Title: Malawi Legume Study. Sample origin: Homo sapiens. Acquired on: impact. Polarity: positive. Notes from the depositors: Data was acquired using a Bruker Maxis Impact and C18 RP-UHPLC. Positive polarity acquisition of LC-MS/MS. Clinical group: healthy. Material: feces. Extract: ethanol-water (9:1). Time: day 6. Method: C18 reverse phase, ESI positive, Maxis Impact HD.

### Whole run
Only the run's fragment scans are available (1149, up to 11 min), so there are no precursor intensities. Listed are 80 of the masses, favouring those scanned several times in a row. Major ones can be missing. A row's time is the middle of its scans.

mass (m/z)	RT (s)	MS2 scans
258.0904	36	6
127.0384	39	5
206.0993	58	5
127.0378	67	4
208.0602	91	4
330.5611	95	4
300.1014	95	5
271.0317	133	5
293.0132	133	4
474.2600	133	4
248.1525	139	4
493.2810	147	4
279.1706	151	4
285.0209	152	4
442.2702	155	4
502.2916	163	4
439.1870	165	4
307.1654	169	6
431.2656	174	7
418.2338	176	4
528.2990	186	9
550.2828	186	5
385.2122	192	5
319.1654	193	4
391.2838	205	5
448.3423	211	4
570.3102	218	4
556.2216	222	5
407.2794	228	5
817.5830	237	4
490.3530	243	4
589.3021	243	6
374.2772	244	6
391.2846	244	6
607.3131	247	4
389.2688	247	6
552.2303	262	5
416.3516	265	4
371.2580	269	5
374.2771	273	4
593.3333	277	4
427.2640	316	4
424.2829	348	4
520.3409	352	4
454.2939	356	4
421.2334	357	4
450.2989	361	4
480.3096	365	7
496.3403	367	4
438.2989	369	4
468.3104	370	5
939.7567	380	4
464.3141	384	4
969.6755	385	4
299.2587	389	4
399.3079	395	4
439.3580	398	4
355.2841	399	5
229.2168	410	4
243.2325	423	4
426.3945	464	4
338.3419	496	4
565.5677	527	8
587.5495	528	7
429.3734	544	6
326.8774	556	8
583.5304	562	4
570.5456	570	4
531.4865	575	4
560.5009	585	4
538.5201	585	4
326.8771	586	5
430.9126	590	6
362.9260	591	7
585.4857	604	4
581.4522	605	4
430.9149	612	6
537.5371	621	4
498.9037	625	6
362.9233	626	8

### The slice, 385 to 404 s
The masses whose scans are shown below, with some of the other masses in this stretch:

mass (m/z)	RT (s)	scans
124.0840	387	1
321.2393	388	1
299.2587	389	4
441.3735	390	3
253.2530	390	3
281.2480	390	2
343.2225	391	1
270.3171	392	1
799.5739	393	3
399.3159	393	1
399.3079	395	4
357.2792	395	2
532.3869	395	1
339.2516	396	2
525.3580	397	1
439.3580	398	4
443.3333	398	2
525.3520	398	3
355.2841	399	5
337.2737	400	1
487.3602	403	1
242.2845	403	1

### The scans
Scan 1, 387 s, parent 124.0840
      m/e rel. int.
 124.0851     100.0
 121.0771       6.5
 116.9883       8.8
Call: Best ion formula, uncertain: C4H11N3Na+. This scan alone may not settle the call.

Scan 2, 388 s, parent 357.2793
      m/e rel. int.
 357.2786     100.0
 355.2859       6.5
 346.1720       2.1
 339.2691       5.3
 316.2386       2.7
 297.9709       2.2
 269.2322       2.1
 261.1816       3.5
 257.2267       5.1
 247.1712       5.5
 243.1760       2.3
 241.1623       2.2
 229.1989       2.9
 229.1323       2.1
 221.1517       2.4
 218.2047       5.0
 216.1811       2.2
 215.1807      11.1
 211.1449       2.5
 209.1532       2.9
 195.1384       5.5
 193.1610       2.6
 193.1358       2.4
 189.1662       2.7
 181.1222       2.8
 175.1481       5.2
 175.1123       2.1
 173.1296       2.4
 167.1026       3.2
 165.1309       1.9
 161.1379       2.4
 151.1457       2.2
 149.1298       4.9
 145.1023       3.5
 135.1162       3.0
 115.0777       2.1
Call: The ion is C24H37O2+.

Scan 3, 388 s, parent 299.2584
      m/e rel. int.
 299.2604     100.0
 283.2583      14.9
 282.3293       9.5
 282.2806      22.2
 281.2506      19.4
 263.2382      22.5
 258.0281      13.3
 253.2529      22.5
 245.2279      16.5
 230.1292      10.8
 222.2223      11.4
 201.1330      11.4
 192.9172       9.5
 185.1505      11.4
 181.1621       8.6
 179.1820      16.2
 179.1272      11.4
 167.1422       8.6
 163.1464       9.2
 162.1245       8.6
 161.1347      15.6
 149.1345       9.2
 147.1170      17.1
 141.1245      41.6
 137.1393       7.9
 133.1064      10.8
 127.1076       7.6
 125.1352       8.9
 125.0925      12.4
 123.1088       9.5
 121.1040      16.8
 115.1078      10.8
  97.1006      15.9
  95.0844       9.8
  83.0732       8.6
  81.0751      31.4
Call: The ion is C18H35O3+. Much of the strong signal is not assigned to this ion.

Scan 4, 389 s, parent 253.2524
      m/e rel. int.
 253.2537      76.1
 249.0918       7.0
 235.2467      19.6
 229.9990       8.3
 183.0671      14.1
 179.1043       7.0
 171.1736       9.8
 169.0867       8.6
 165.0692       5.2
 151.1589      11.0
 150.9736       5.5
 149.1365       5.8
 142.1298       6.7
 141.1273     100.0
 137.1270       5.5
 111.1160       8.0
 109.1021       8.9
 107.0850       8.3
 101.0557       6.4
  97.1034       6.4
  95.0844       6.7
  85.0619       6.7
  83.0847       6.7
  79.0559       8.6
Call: Best ion formula, uncertain: C17H33O+.
Peak formulas, by exact mass: 83.0847 C6H11+ (C11H22O lost); 95.0844 C7H11+ (C10H22O lost); 107.0850 C8H11+; 109.1021 C8H13+ (C9H20O lost); 111.1160 C8H15+ (C9H18O lost); 141.1273 C9H17O+ (C8H16 lost); 171.1736 C11H23O+ (C6H10 lost); 253.2537 C17H33O+ (precursor)
Candidates for C17H32O [M+H]+, with the chance of each: 4-(4-pentylcyclohexyl)cyclohexan-1-ol, CCCCCC1CCC(C2CCC(O)CC2)CC1, p=0.13; 9-Cycloheptadecen-1-ol, OC1CCCCCCCC=CCCCCCCC1, p=0.07; CCCC(C)=CC(C)C(=O)CCC(C)CC(C)C (in silico), p=0.03; none of these, p=0.77

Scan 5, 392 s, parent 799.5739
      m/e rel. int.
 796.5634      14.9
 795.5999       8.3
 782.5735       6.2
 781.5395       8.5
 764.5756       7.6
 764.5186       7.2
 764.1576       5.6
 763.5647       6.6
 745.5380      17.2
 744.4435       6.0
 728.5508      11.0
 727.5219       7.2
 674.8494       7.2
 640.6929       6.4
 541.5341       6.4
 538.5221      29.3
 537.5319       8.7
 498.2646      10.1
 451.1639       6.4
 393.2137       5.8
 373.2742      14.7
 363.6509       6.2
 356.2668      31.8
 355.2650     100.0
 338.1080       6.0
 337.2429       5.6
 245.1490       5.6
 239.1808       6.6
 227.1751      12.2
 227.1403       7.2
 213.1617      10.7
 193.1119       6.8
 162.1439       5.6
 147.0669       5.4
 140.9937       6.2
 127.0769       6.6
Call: Best ion formula, uncertain: C48H79O9+. This scan alone may not settle the call.
Peak formulas, by exact mass: 239.1808 C18H23+; 355.2650 C24H35O2+; 373.2742 C24H37O3+; 393.2137 C18H33O9+; 541.5341 C38H69O+; 745.5380 C48H73O6+ (3 H2O lost)
Candidates for C48H78O9 [M+H]+, with the chance of each: CC(CCC(=O)OC1CCC2(C)C(C1)CC(O)C1C2CC(O)C2(C)C(C(C)CCC(=O)O)CCC12)C1CCC2C3C(O)CC4CC(O)CCC4(C)C3CC(O)C12C, p=0.27; CC(CCC(=O)OC(=O)CCC(C)C1CCC2C3C(O)CC4CC(O)CCC4(C)C3CC(O)C12C)C1CCC2C3C(O)CC4CC(O)CCC4(C)C3CC(O)C12C, p=0.05; none of these, p=0.68

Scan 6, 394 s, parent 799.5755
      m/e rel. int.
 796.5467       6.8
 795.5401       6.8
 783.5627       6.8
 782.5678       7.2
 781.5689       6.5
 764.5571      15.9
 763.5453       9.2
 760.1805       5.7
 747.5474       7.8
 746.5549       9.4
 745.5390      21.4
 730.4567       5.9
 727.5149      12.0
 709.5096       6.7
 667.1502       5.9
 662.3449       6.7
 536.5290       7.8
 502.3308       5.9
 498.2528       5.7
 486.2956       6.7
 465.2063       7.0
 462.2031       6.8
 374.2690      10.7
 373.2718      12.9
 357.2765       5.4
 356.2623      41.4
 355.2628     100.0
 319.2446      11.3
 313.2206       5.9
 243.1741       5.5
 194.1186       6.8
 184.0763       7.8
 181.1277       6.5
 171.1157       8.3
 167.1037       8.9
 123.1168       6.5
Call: Likely formula C48H78O9 ([M+H]+, ion C48H79O9+).
Peak formulas, by exact mass: 123.1168 C9H15+; 171.1157 C13H15+; 243.1741 C17H23O+; 319.2446 C24H31+; 355.2628 C24H35O2+; 357.2765 C24H37O2+; 373.2718 C24H37O3+; 709.5096 C44H69O7+ (C4H10O2 lost); 727.5149 C44H71O8+ (C4H8O lost); 745.5390 C48H73O6+ (3 H2O lost); 763.5453 C48H75O7+ (2 H2O lost)
Candidates for C48H78O9 [M+H]+, with the chance of each: CC(CCC(=O)OC1CCC2(C)C(C1)CC(O)C1C2CC(O)C2(C)C(C(C)CCC(=O)O)CCC12)C1CCC2C3C(O)CC4CC(O)CCC4(C)C3CC(O)C12C, p=0.21; none of these, p=0.79

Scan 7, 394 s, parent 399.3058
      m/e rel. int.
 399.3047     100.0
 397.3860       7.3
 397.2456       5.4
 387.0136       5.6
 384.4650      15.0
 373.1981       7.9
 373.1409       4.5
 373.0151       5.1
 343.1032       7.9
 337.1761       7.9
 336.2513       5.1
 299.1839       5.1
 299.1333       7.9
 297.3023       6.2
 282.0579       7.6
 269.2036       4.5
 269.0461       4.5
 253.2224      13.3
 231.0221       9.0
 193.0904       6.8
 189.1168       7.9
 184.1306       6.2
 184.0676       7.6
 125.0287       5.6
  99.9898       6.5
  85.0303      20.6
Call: Best ion formula, uncertain: C21H44NaO5+. This ion alone may not settle the call.

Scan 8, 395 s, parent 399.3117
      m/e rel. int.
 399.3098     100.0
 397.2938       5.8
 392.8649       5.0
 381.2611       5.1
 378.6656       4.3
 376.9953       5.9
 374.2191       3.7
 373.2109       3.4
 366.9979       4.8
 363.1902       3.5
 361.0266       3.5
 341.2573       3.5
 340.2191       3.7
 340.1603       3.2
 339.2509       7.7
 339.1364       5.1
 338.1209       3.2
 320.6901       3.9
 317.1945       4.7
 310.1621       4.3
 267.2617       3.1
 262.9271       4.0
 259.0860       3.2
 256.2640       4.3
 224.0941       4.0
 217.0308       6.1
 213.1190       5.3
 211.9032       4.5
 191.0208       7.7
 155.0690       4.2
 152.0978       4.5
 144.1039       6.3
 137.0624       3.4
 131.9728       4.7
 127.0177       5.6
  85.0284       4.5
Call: Best ion formula, uncertain: C21H44NaO5+. This ion alone may not settle the call.

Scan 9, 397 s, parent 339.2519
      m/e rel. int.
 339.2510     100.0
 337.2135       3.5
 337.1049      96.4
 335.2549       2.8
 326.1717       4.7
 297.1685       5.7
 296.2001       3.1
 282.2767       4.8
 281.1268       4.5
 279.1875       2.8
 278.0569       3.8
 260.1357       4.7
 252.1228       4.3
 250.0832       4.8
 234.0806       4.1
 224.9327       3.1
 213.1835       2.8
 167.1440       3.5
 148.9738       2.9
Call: Best ion formula, uncertain: C20H35O4+. This scan alone may not settle the call.

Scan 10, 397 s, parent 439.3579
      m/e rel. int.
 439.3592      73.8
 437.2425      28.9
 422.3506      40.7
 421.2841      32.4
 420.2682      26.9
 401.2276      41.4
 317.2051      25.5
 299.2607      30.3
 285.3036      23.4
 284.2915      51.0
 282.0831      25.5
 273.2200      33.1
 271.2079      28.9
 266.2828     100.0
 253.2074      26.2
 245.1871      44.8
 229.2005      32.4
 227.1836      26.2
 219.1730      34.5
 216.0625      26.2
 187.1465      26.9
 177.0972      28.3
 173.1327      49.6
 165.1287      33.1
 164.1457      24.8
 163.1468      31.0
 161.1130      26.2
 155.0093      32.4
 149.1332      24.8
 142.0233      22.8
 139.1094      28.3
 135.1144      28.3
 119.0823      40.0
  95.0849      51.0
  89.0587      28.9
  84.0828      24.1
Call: Best ion formula, uncertain: C30H47O2+. Much of the strong signal is not assigned to this ion.

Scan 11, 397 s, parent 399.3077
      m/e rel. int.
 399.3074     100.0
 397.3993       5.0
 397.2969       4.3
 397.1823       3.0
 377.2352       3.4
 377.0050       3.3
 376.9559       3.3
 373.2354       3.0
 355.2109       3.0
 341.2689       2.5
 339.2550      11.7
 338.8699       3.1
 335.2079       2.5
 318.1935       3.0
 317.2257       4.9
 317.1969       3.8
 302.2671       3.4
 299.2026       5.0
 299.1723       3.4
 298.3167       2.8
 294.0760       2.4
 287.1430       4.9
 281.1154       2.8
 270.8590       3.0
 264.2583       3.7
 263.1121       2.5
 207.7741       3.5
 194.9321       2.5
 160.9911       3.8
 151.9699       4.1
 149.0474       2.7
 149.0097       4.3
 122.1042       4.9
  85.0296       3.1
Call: Best ion formula, uncertain: C21H44NaO5+. This ion alone may not settle the call.

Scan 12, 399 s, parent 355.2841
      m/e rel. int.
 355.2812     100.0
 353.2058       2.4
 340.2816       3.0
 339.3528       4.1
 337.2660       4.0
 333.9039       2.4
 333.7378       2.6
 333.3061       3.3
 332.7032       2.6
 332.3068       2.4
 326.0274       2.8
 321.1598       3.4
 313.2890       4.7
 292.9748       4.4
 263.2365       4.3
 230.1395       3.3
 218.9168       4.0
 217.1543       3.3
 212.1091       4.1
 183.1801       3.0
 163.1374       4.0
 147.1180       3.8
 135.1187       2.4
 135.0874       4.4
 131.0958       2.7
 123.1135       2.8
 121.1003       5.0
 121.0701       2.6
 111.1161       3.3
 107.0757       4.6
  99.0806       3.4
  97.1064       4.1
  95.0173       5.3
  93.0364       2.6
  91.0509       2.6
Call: The ion is C21H39O4+. This scan alone may not settle the call.

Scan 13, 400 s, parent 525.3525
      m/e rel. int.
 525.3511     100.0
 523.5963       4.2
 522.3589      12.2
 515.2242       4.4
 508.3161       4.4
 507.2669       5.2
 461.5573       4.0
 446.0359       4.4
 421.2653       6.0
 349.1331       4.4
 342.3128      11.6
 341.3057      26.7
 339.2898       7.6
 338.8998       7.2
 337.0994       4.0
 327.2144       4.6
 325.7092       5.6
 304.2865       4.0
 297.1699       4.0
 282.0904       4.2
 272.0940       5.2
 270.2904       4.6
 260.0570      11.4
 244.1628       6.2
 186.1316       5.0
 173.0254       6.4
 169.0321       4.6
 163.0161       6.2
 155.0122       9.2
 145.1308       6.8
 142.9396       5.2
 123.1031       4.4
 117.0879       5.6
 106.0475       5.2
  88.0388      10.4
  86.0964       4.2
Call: Low-mass fragments fit 88.0388 C3H6NO2+, 86.0964 C5H12N+. Often a marker: 86.0964 (leucine or isoleucine immonium); isomers are possible.

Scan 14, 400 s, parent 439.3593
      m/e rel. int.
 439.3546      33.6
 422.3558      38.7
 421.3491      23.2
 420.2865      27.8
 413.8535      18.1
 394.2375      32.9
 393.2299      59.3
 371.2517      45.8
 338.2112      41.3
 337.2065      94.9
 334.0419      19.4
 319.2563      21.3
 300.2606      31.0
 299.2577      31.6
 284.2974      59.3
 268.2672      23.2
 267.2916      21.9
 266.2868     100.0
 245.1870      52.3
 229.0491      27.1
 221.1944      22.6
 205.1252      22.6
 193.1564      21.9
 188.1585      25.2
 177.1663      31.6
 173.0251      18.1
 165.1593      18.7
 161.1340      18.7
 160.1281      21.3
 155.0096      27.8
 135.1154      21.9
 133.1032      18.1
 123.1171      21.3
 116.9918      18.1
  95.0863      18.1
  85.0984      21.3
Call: The ion is C30H47O2+. This scan alone may not settle the call. Much of the strong signal is not assigned to this ion.

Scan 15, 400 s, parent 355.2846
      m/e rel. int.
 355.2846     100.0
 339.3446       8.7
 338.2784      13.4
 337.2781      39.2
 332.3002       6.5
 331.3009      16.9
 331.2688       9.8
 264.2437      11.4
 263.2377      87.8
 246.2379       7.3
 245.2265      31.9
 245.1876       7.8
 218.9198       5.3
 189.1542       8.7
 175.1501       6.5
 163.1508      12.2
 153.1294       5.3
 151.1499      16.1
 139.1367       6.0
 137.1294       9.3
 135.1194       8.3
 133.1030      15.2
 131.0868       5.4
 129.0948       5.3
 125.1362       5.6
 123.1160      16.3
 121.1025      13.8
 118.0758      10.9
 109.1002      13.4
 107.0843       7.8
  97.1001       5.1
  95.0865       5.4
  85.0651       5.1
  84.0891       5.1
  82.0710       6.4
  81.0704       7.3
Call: Tentatively the lipid MG 18:2 (C21H38O4, [M+H]+).
Peak formulas, by exact mass: 81.0704 C6H9+; 85.0651 C5H9O+; 95.0865 C7H11+; 97.1001 C7H13+; 107.0843 C8H11+; 109.1002 C8H13+; 121.1025 C9H13+; 123.1160 C9H15+; 131.0868 C10H11+; 245.2265 C18H29+; 263.2377 C18H31O+ (C3H8O3 lost); 355.2846 C21H39O4+ (precursor)

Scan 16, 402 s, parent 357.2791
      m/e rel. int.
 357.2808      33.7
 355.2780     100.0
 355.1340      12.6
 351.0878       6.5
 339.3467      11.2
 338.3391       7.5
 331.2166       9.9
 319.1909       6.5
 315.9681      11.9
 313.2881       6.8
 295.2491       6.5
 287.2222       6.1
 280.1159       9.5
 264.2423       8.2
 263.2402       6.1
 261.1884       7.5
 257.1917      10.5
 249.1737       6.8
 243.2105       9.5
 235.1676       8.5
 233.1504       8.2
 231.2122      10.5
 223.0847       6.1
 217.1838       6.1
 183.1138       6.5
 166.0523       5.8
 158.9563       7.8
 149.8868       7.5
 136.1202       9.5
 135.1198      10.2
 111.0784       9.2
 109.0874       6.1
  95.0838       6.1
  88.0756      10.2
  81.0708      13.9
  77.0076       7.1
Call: Best ion formula, uncertain: C24H37O2+. This scan alone may not settle the call. Much of the strong signal is not assigned to this ion.

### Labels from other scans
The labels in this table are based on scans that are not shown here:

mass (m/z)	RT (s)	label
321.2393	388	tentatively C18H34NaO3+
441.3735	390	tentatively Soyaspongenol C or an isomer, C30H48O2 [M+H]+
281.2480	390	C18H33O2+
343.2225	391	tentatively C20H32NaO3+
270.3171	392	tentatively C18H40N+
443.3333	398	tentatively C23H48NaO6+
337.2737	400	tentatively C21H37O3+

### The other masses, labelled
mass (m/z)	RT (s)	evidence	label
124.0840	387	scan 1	tentatively C4H11N3Na+
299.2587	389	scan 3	probably C18H35O3+ (the spectrum may be mixed)
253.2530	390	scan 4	tentatively C17H33O+
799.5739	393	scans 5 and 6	probably C48H78O9 [M+H]+
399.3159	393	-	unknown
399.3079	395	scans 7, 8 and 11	tentatively C21H44NaO5+
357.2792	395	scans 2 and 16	probably C24H37O2+
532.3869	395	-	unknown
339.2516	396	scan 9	tentatively C20H35O4+
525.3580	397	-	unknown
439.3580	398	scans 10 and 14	tentatively C30H47O2+ (the spectrum may be mixed)
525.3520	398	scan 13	unknown
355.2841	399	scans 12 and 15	tentatively MG 18:2, C21H38O4 [M+H]+
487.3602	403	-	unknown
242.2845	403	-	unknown